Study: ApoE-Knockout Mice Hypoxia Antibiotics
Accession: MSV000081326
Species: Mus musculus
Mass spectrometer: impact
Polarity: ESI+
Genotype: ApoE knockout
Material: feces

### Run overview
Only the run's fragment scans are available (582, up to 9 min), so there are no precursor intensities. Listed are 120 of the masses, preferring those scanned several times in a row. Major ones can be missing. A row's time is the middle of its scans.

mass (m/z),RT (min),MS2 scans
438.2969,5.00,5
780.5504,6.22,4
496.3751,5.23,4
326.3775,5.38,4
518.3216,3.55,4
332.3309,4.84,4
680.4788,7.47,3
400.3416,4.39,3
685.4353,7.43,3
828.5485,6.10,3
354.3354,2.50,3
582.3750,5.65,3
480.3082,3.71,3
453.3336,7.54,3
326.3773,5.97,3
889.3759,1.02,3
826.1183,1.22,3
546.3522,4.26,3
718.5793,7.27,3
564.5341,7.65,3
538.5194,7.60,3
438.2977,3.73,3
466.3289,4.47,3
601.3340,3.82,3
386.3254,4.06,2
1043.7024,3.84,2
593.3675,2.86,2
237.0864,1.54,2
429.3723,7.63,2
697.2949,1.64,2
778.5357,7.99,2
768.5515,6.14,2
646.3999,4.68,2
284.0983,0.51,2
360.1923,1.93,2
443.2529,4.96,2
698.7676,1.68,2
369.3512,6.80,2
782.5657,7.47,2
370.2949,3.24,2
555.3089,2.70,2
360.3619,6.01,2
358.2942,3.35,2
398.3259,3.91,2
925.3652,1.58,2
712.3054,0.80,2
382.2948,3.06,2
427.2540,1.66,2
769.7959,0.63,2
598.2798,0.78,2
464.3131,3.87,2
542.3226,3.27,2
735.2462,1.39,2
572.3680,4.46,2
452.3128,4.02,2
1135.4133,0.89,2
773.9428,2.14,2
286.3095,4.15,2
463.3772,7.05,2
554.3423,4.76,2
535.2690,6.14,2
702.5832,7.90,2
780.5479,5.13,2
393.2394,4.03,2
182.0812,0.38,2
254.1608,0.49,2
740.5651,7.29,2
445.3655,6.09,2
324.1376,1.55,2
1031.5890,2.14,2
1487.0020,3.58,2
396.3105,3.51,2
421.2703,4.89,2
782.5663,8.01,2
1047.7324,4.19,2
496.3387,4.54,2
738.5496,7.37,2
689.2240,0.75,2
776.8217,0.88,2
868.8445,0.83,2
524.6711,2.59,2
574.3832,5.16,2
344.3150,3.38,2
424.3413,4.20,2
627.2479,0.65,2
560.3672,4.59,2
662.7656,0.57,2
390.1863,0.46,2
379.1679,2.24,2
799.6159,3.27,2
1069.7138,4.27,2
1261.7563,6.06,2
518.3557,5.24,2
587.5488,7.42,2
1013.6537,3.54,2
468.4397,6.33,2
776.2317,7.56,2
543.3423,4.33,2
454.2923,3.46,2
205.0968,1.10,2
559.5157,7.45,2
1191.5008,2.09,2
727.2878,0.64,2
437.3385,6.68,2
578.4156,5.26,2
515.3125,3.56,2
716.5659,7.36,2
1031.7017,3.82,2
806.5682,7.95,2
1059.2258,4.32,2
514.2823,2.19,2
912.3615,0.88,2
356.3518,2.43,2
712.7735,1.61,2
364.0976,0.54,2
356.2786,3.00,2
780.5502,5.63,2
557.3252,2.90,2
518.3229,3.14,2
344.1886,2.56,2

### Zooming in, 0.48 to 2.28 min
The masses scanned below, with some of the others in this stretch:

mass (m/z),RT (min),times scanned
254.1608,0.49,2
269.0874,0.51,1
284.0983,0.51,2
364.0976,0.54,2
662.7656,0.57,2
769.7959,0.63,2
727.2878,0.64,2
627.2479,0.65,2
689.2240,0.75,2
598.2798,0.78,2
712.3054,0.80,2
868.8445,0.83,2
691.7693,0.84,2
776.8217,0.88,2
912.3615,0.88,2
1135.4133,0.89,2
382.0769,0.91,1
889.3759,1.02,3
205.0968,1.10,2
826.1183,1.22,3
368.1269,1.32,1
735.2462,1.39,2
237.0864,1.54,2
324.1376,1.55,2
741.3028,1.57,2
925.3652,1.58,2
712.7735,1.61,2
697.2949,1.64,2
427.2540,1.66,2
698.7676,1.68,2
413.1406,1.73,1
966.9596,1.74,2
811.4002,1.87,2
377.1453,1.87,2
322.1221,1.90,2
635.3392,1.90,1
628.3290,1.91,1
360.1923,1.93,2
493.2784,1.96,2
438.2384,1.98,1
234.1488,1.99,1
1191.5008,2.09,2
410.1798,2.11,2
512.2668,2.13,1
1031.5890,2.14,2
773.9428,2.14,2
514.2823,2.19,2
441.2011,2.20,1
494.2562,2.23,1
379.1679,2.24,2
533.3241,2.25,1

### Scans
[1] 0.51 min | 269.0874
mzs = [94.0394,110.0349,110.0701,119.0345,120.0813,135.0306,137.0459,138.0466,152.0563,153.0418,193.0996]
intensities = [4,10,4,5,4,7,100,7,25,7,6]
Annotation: Formula C10H12N4O5, ion [M+H]+. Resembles Inosine (OCC1OC(n2cnc3c(O)ncnc32)C(O)C1O) but not peak for peak; possibly an isomer.
Peak assignments:
- 94.0394 = C4H4N3+
- 110.0349 = C4H4N3O+
- 137.0459 = C5H5N4O+

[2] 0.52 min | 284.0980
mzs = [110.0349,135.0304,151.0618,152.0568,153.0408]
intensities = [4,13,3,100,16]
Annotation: Ion C10H14N5O5+, likely [M+H]+ of C10H13N5O5; structure open. Confidence 1.00.
Structure candidates for C10H13N5O5 [M+H]+, most likely first:
- 43% Guanosine, Nc1nc2c(ncn2C2OC(CO)C(O)C2O)c(=O)[nH]1
- 57% none of these
Peak assignments:
- 110.0349 = C4H4N3O+
- 135.0304 = C5H3N4O+
- 152.0568 = C5H6N5O+
- 153.0408 = C5H5N4O2+

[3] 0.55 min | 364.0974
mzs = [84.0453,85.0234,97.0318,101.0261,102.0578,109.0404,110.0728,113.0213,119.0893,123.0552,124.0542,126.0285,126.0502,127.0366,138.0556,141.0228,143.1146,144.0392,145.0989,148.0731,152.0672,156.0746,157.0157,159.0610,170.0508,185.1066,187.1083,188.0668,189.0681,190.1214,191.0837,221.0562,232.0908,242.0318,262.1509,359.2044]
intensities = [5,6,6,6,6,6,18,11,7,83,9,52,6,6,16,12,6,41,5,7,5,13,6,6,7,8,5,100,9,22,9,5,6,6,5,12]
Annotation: Ion C12H18N3O10+, likely [M+H]+ of C12H17N3O10; structure open. Confidence 0.92.
Structure candidates for C12H17N3O10 [M+H]+, most likely first:
- 48% O=C(O)C1OC(OCCn2c([N+](=O)[O-])cnc2CO)C(O)C(O)C1O
- 8% O=C(O)C1OC(OCc2ncc([N+](=O)[O-])n2CCO)C(O)C(O)C1O (in silico)
- 44% none of these
Peak assignments:
- 84.0453 = C4H6NO+
- 109.0404 = C5H5N2O+
- 113.0213 = C3H3N3O2+•
- 123.0552 = C6H7N2O+
- 138.0556 = C7H8NO2+
- 152.0672 = C3H10N3O4+
- 187.1083 = C8H15N2O3+
- 188.0668 = C6H10N3O4+
- 221.0562 = C10H9N2O4+

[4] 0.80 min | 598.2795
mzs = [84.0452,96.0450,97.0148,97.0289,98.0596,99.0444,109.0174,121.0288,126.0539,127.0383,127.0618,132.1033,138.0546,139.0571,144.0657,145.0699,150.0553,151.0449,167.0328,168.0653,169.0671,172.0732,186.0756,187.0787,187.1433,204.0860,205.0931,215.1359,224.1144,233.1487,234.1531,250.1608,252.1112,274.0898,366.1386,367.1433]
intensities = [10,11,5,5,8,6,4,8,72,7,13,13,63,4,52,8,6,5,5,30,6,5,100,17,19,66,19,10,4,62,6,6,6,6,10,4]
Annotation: Ion C24H44N3O14+, likely [M+H]+ of C24H43N3O14; structure open. Confidence 0.97.
Structure candidates for C24H43N3O14 [M+H]+, most likely first:
- 8% CCC(C)C(NC(=O)C(N)C(C)OC1OC(CO)C(O)C(OC2OC(CO)C(O)C(O)C2O)C1NC(C)=O)C(=O)O (in silico)
- 4% CC(=O)NC1C(OC(C)C(N)C(=O)NC(CC(C)C)C(=O)O)OC(CO)C(O)C1OC1OC(CO)C(O)C(O)C1O (in silico)
- 88% none of these
Peak assignments:
- 84.0452 = C4H6NO+
- 96.0450 = C5H6NO+
- 97.0289 = C5H5O2+
- 98.0596 = C5H8NO+
- 99.0444 = C5H7O2+
- 121.0288 = C7H5O2+
- 126.0539 = C6H8NO2+
- 127.0383 = C6H7O3+
- 138.0546 = C7H8NO2+
- 144.0657 = C6H10NO3+
- 150.0553 = C8H8NO2+
- 168.0653 = C8H10NO3+
- 186.0756 = C8H12NO4+
- 187.1433 = C9H19N2O2+
- 204.0860 = C8H14NO5+
- 233.1487 = C10H21N2O4+
- 366.1386 = C14H24NO10+

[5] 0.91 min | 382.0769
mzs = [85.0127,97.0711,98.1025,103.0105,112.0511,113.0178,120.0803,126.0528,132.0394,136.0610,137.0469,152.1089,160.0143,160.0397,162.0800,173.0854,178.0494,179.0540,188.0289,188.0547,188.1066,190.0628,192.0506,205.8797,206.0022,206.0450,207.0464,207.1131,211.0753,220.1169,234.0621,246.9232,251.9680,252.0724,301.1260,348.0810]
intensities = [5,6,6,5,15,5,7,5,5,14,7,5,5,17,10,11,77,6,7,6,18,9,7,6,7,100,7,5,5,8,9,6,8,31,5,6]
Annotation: Ion C16H16NO10+, likely [M+H]+ of C16H15NO10; structure open. Confidence 0.94.
Peak assignments:
- 120.0803 = C8H10N+
- 136.0610 = C4H10NO4+
- 160.0397 = C9H6NO2+
- 178.0494 = C9H8NO3+
- 188.0547 = C7H10NO5+
- 188.1066 = C12H14NO+
- 192.0506 = C6H10NO6+
- 206.0450 = C10H8NO4+
- 211.0753 = C14H11O2+
- 234.0621 = C8H12NO7+

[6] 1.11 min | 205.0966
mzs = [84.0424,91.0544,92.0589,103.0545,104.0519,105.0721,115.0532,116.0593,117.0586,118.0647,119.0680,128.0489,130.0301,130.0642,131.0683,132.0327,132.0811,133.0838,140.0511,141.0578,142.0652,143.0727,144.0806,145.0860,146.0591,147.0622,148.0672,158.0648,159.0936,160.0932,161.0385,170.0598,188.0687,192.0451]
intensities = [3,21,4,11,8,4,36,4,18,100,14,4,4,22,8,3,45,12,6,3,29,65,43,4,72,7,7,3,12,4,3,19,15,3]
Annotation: C11H12N2O2, [M+H]+: Tryptophan or an isomer (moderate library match). NC(Cc1c[nH]c2ccccc12)C(=O)O.
Peak assignments:
- 91.0544 = C7H7+
- 115.0532 = C9H7+ (C2H6N2O2 lost)
- 118.0647 = C8H8N+ (C3H5NO2 lost)
- 130.0642 = C9H8N+ (C2H5NO2 lost)
- 132.0811 = C9H10N+ (C2H3NO2 lost)
- 142.0652 = C10H8N+ (CH5NO2 lost)
- 143.0727 = C10H9N+•
- 144.0806 = C10H10N+ (CH3NO2 lost)
- 146.0591 = C9H8NO+ (C2H5NO lost)
- 170.0598 = C11H8NO+ (H2O + NH3 lost)

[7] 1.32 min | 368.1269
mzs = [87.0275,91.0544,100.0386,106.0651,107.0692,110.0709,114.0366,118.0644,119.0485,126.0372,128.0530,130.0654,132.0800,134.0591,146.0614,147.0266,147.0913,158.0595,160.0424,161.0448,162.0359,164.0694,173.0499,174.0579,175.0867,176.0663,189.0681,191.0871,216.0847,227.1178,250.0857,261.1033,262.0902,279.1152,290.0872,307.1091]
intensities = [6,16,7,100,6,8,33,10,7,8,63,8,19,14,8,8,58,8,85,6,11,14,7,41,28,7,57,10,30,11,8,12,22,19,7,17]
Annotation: Ion C16H22N3O5S+, likely [M+H]+ of C16H21N3O5S; structure open. Confidence 0.95.
Structure candidates for C16H21N3O5S [M+H]+, most likely first:
- 48% CC1(C)SC(C(NC(=O)C(N)c2ccccc2)C(=O)O)NC1C(=O)O
- 52% none of these
Peak assignments:
- 91.0544 = C7H7+
- 100.0386 = C4H6NO2+
- 106.0651 = C7H8N+
- 110.0709 = C5H8N3+
- 114.0366 = C5H8NS+
- 118.0644 = C8H8N+
- 119.0485 = C8H7O+
- 126.0372 = C6H8NS+
- 128.0530 = C6H10NS+
- 130.0654 = C9H8N+
- 132.0800 = C9H10N+
- 134.0591 = C8H8NO+
- 147.0266 = C9H7S+
- 147.0913 = C9H11N2+
- 158.0595 = C10H8NO+
- 160.0424 = C6H10NO2S+
- 174.0579 = C7H12NO2S+
- 175.0867 = C10H11N2O+
- 176.0663 = C5H10N3O4+
- 189.0681 = C7H13N2O2S+
- 216.0847 = C13H14NS+
- 227.1178 = C14H15N2O+
- 250.0857 = C8H16N3O4S+
- 262.0902 = C14H16NO2S+
- 279.1152 = C14H19N2O2S+ (C2H3NO3 lost)
- 307.1091 = C15H19N2O3S+ (CH3NO2 lost)

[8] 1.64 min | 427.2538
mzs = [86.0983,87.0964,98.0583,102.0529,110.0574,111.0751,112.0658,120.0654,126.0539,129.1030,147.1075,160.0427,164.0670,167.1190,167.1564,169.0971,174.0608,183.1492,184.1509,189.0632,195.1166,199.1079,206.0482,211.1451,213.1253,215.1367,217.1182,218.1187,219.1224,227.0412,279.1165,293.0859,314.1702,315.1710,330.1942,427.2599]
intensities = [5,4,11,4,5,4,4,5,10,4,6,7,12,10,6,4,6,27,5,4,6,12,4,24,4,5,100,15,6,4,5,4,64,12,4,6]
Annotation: Ion C20H35N4O6+, likely [M+H]+ of C20H34N4O6; structure open. Confidence 0.93.
Structure candidates for C20H34N4O6 [M+H]+, most likely first:
- 12% CC(C)CC(N)C(=O)N1CCCC1C(=O)N1CCCC1C(=O)NC(C(=O)O)C(C)O (in silico)
- 8% CCC(C)C(N)C(=O)N1CCCC1C(=O)N1CCCC1C(=O)NC(C(=O)O)C(C)O (in silico)
- 80% none of these
Peak assignments:
- 120.0654 = C4H10NO3+
- 129.1030 = C6H13N2O+
- 164.0670 = C4H10N3O4+
- 183.1492 = C10H19N2O+
- 195.1166 = C15H15+
- 199.1079 = C9H15N2O3+
- 211.1451 = C11H19N2O2+
- 217.1182 = C9H17N2O4+
- 314.1702 = C14H24N3O5+
- 427.2599 = C20H35N4O6+ (precursor)

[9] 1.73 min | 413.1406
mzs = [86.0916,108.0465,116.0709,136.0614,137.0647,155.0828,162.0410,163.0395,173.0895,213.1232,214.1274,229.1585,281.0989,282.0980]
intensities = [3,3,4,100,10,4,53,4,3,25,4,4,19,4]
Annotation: Level 3: C15H20N6O8 | [M+H]+ | N6-Threonylcarbamoyladenosine or isomer | CC(O)C(NC(=O)Nc1ncnc2c1ncn2C1OC(CO)C(O)C1O)C(=O)O.
Peak assignments:
- 136.0614 = C5H6N5+
- 162.0410 = C6H4N5O+
- 163.0395 = C9H7O3+
- 281.0989 = C10H13N6O4+

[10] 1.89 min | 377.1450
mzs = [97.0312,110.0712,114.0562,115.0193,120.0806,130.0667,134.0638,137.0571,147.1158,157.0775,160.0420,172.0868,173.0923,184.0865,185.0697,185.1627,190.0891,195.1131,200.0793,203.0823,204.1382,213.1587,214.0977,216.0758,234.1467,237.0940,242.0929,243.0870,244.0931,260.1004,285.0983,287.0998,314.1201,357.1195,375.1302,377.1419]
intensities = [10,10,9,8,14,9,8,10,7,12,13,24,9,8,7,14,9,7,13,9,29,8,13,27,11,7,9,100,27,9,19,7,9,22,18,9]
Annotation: Riboflavin, Cc1cc2nc3c(=O)[nH]c(=O)nc-3n(CC(O)C(O)C(O)CO)c2cc1C or a close isomer (C17H20N4O6, [M+H]+). Confidence 0.97.
Structure candidates for C17H20N4O6 [M+H]+, most likely first:
- 48% Riboflavin, Cc1cc2nc3c(=O)[nH]c(=O)nc-3n(CC(O)C(O)C(O)CO)c2cc1C
- 7% Cc1cc2nc3[nH]c(=O)n(CC(O)C(O)C(O)CO)c(=O)c3nc2cc1C
- 6% Cc1cc(CC(O)C(O)C(O)CO)c2nc3[nH]c(=O)[nH]c(=O)c3nc2c1C
- 6% Cc1cc2nc3c(=O)[nH]c(=O)[nH]c3nc2cc1CCC(O)C(O)C(O)CO
- 33% none of these
Peak assignments:
- 110.0712 = C5H8N3+
- 120.0806 = C8H10N+
- 147.1158 = C11H15+
- 172.0868 = C10H10N3+
- 184.0865 = C11H10N3+
- 185.0697 = C11H9N2O+
- 195.1131 = C10H15N2O2+
- 200.0793 = C8H12N2O4+•
- 203.0823 = C11H11N2O2+
- 204.1382 = C13H18NO+
- 214.0977 = C12H12N3O+
- 216.0758 = C11H10N3O2+
- 234.1467 = C12H18N4O+•
- 242.0929 = C13H12N3O2+
- 285.0983 = C14H13N4O3+ (C3H8O3 lost)
- 287.0998 = C10H15N4O6+ (C7H6 lost)
- 377.1419 = C17H21N4O6+ (precursor)

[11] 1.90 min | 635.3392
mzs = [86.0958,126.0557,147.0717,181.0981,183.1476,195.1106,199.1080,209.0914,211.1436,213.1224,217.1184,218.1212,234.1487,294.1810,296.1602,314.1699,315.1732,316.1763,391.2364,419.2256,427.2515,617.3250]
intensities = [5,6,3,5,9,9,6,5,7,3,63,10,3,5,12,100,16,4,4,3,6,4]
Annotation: Ion C30H47N6O9+, likely [M+H]+ of C30H46N6O9; structure open. Confidence 0.92.
Structure candidates for C30H46N6O9 [M+H]+, most likely first:
- 13% CC(C)CC(NC(=O)C1CCCN1C(=O)C1CCC(=O)N1)C(=O)N1CCCC1C(=O)N1CCCC1C(=O)NC(C(=O)O)C(C)O (in silico)
- 3% CCC(C)C(NC(=O)C1CCCN1C(=O)C1CCC(=O)N1)C(=O)N1CCCC1C(=O)N1CCCC1C(=O)NC(C(=O)O)C(C)O (in silico)
- 84% none of these
Peak assignments:
- 86.0958 = C5H12N+
- 126.0557 = C6H8NO2+
- 181.0981 = C9H13N2O2+
- 199.1080 = C9H15N2O3+
- 209.0914 = C10H13N2O3+
- 211.1436 = C11H19N2O2+
- 294.1810 = C15H24N3O3+
- 296.1602 = C14H22N3O4+
- 314.1699 = C14H24N3O5+

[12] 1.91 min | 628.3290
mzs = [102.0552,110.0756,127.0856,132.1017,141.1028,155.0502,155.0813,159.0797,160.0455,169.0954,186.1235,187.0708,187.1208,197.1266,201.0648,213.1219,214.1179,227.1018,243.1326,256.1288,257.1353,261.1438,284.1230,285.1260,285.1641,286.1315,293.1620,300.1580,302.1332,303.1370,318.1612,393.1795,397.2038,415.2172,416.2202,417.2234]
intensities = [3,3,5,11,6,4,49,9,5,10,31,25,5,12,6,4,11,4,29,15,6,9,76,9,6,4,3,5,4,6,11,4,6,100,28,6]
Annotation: Ion C27H46N7O10+, likely [M+H]+ of C27H45N7O10; structure open. Confidence 0.96.
Structure candidates for C27H45N7O10 [M+H]+, most likely first:
- 8% CCC(C)C(NC(=O)C(CCC(=O)O)NC(=O)CNC(=O)C1CCCN1C(=O)C(NC(=O)C(N)CC(N)=O)C(C)C)C(=O)O (in silico)
- 3% CC(C)CC(NC(=O)C(CCC(=O)O)NC(=O)CNC(=O)C1CCCN1C(=O)C(NC(=O)C(N)CC(N)=O)C(C)C)C(=O)O (in silico)
- 89% none of these
Peak assignments:
- 132.1017 = C6H14NO2+
- 141.1028 = C7H13N2O+
- 155.0813 = C7H11N2O2+
- 159.0797 = C11H11O+
- 169.0954 = C6H11N5O+•
- 186.1235 = C8H16N3O2+
- 187.0708 = C7H11N2O4+
- 197.1266 = C8H15N5O+•
- 201.0648 = C11H9N2O2+
- 214.1179 = C9H16N3O3+
- 227.1018 = C10H15N2O4+
- 261.1438 = C11H21N2O5+
- 284.1230 = C12H18N3O5+
- 397.2038 = C13H29N6O8+
- 415.2172 = C18H31N4O7+

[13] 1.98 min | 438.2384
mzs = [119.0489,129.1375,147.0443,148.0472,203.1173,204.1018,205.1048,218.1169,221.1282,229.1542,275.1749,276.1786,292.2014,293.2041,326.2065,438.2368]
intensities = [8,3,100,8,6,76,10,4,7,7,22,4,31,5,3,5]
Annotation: C25H31N3O4, [M+H]+: Dicoumaroyl Spermidine or an isomer (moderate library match). O=C(C=Cc1ccc(O)cc1)NCCCCNCCCNC(=O)C=Cc1ccc(O)cc1.
Peak assignments:
- 119.0489 = C8H7O+
- 147.0443 = C9H7O2+
- 203.1173 = C12H15N2O+
- 204.1018 = C12H14NO2+
- 221.1282 = C12H17N2O2+
- 275.1749 = C16H23N2O2+
- 292.2014 = C16H26N3O2+
- 438.2368 = C25H32N3O4+ (precursor)

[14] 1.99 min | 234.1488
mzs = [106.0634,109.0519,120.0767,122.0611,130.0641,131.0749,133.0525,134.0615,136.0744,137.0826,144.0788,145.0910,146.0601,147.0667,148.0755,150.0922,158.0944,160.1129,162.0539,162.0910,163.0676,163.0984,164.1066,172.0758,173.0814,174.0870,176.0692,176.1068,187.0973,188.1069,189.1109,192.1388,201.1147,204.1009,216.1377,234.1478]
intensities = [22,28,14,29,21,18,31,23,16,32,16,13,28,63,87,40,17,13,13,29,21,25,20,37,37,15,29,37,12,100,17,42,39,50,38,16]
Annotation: Composition C14H20NO2+; not identified further. Confidence 0.99.
Peak assignments:
- 109.0519 = C6H7NO+•
- 130.0641 = C9H8N+
- 133.0525 = C8H7NO+•
- 137.0826 = C8H11NO+•
- 146.0601 = C9H8NO+ (C5H12O lost)
- 148.0755 = C9H10NO+ (C5H10O lost)
- 150.0922 = C9H12NO+ (C5H8O lost)
- 160.1129 = C11H14N+ (C3H6O2 lost)
- 162.0539 = C9H8NO2+ (C5H12 lost)
- 162.0910 = C10H12NO+ (C4H8O lost)
- 163.0984 = C10H13NO+•
- 164.1066 = C10H14NO+ (C4H6O lost)
- 172.0758 = C11H10NO+
- 176.1068 = C11H14NO+ (C3H6O lost)
- 188.1069 = C12H14NO+ (C2H6O lost)
- 192.1388 = C12H18NO+ (C2H2O lost)
- 201.1147 = C13H15NO+•
- 204.1009 = C12H14NO2+ (C2H6 lost)
- 216.1377 = C14H18NO+ (H2O lost)
- 234.1478 = C14H20NO2+ (precursor)

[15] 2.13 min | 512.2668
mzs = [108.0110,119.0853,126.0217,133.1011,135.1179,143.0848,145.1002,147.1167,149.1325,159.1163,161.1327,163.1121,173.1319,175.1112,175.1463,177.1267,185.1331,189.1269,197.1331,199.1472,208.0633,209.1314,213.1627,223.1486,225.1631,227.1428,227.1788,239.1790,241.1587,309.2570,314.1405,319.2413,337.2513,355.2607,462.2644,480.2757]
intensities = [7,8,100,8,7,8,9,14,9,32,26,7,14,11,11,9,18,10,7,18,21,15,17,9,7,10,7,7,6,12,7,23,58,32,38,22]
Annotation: Composition C26H42NO7S+; not identified further. Confidence 0.99. Likely class: Steroids and steroid derivatives.
Peak assignments:
- 108.0110 = C2H6NO2S+
- 119.0853 = C9H11+
- 126.0217 = C2H8NO3S+
- 133.1011 = C10H13+
- 143.0848 = C11H11+
- 145.1002 = C11H13+
- 147.1167 = C11H15+
- 149.1325 = C11H17+
- 159.1163 = C12H15+
- 161.1327 = C12H17+
- 163.1121 = C11H15O+
- 173.1319 = C13H17+
- 175.1112 = C12H15O+
- 177.1267 = C12H17O+
- 185.1331 = C14H17+
- 189.1269 = C13H17O+
- 197.1331 = C15H17+
- 199.1472 = C15H19+
- 208.0633 = C7H14NO4S+
- 209.1314 = C16H17+
- 213.1627 = C16H21+
- 223.1486 = C17H19+
- 225.1631 = C17H21+
- 227.1428 = C16H19O+
- 227.1788 = C17H23+
- 239.1790 = C18H23+
- 241.1587 = C17H21O+
- 309.2570 = C23H33+
- 314.1405 = C15H24NO4S+
- 319.2413 = C24H31+
- 337.2513 = C24H33O+
- 355.2607 = C24H35O2+

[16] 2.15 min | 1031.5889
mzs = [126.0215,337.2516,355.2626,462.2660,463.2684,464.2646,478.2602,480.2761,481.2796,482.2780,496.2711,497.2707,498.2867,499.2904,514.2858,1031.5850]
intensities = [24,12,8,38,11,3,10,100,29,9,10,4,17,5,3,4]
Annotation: Composition C52H91N2O14S2+; not identified further. Confidence 1.00. Likely class: Steroids and steroid derivatives.
Peak assignments:
- 126.0215 = C2H8NO3S+
- 355.2626 = C24H35O2+
- 1031.5850 = C52H91N2O14S2+ (precursor)

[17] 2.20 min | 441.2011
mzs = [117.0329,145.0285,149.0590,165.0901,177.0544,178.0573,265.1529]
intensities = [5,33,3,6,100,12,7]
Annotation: Tentative: Diferuloyl putrescine (C24H28N2O6, [M+H]+), COc1cc(C=CC(=O)NCCCCNC(=O)C=Cc2ccc(O)c(OC)c2)ccc1O, or a close isomer.
Peak assignments:
- 117.0329 = C8H5O+
- 145.0285 = C9H5O2+
- 149.0590 = C9H9O2+
- 177.0544 = C10H9O3+
- 265.1529 = C14H21N2O3+

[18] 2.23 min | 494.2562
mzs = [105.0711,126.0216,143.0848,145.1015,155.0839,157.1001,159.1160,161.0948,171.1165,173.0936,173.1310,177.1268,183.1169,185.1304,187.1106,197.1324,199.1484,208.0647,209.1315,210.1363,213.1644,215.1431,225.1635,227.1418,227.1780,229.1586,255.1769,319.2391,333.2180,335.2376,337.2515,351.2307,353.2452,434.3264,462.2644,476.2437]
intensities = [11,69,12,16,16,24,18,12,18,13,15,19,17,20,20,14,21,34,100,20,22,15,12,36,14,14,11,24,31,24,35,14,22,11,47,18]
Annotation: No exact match. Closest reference: Taurocholic acid, CC(CCC(=O)NCCS(=O)(=O)O)C1CCC2C3C(O)CC4CC(O)CCC4(C)C3CC(O)C12C ([M+H-2H2O]+ 480.2778), shifted by +13.9793 (+O -H2). That gives C26H40NO6S+. The scaffold is a hypothesis.
Peak assignments:
- 126.0216 = C2H8NO3S+
- 145.1015 = C11H13+
- 157.1001 = C12H13+
- 159.1160 = C12H15+
- 171.1165 = C13H15+
- 183.1169 = C14H15+
- 187.1106 = C13H15O+
- 197.1324 = C15H17+
- 199.1484 = C15H19+
- 208.0647 = C7H14NO4S+
- 209.1315 = C16H17+
- 213.1644 = C16H21+
- 215.1431 = C15H19O+
- 225.1635 = C17H21+
- 227.1418 = C16H19O+
- 227.1780 = C17H23+
- 229.1586 = C16H21O+
- 255.1769 = C15H27OS+
- 337.2515 = C24H33O+
- 351.2307 = C24H31O2+
- 476.2437 = C26H38NO5S+ (H2O lost)

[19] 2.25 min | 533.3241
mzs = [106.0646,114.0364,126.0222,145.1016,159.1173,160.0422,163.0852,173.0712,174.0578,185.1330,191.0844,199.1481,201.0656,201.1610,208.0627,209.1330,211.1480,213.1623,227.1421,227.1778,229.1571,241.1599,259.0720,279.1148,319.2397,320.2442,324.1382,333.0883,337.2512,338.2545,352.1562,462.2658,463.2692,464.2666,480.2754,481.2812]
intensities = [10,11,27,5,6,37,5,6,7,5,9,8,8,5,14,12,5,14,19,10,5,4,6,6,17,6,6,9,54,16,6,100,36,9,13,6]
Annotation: C26H45NO7S, [M+NH4]+: Taurocholic acid or an isomer (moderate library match). CC(CCC(=O)NCCS(=O)(=O)O)C1CCC2C3C(O)CC4CC(O)CCC4(C)C3CC(O)C12C.
Peak assignments:
- 126.0222 = C2H8NO3S+
- 145.1016 = C11H13+
- 159.1173 = C12H15+
- 185.1330 = C14H17+
- 199.1481 = C15H19+
- 211.1480 = C16H19+
- 213.1623 = C16H21+
- 227.1421 = C16H19O+
- 241.1599 = C17H21O+
- 462.2658 = C26H40NO4S+
- 480.2754 = C26H42NO5S+ (2 H2O + NH3 lost)

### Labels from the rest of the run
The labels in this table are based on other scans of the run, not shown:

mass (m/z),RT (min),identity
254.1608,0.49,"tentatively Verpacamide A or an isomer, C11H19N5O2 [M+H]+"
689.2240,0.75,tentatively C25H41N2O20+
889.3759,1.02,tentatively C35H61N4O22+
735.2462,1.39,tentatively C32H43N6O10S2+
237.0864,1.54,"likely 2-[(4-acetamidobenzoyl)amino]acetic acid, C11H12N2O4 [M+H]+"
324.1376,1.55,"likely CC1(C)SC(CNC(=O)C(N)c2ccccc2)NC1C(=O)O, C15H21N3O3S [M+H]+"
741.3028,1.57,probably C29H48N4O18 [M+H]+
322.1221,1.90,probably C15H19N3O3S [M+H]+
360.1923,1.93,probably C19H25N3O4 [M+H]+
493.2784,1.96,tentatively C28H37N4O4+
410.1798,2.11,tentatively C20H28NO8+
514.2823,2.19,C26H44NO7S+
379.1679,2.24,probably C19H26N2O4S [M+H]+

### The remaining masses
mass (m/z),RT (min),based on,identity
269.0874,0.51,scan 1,"tentatively Inosine or an isomer, C10H12N4O5 [M+H]+"
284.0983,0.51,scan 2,probably C10H13N5O5 [M+H]+
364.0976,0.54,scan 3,probably C12H17N3O10 [M+H]+
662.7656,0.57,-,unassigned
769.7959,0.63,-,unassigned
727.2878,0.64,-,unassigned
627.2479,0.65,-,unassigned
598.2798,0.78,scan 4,probably C24H43N3O14 [M+H]+
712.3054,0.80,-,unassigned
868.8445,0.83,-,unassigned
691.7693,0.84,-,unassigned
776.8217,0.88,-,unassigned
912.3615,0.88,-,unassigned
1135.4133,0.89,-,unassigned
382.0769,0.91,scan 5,probably C16H15NO10 [M+H]+
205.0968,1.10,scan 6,"tentatively Tryptophan or an isomer, C11H12N2O2 [M+H]+"
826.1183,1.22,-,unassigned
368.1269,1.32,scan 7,probably C16H21N3O5S [M+H]+
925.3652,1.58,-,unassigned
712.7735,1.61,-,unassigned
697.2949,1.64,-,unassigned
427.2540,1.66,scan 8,probably C20H34N4O6 [M+H]+
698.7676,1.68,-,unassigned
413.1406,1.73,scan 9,"tentatively N6-Threonylcarbamoyladenosine or an isomer, C15H20N6O8 [M+H]+"
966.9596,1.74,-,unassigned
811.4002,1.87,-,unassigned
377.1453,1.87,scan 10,"Riboflavin or an isomer, C17H20N4O6 [M+H]+"
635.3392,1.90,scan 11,probably C30H46N6O9 [M+H]+
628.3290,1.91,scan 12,probably C27H45N7O10 [M+H]+
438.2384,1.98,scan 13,"tentatively Dicoumaroyl Spermidine or an isomer, C25H31N3O4 [M+H]+"
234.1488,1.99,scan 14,C14H20NO2+
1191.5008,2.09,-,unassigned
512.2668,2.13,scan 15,C26H42NO7S+
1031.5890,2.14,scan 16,C52H91N2O14S2+
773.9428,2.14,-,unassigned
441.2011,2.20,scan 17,"tentatively Diferuloyl putrescine or an isomer, C24H28N2O6 [M+H]+"
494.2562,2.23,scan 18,C26H40NO6S+
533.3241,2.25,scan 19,"tentatively Taurocholic acid or an isomer, C26H45NO7S [M+NH4]+"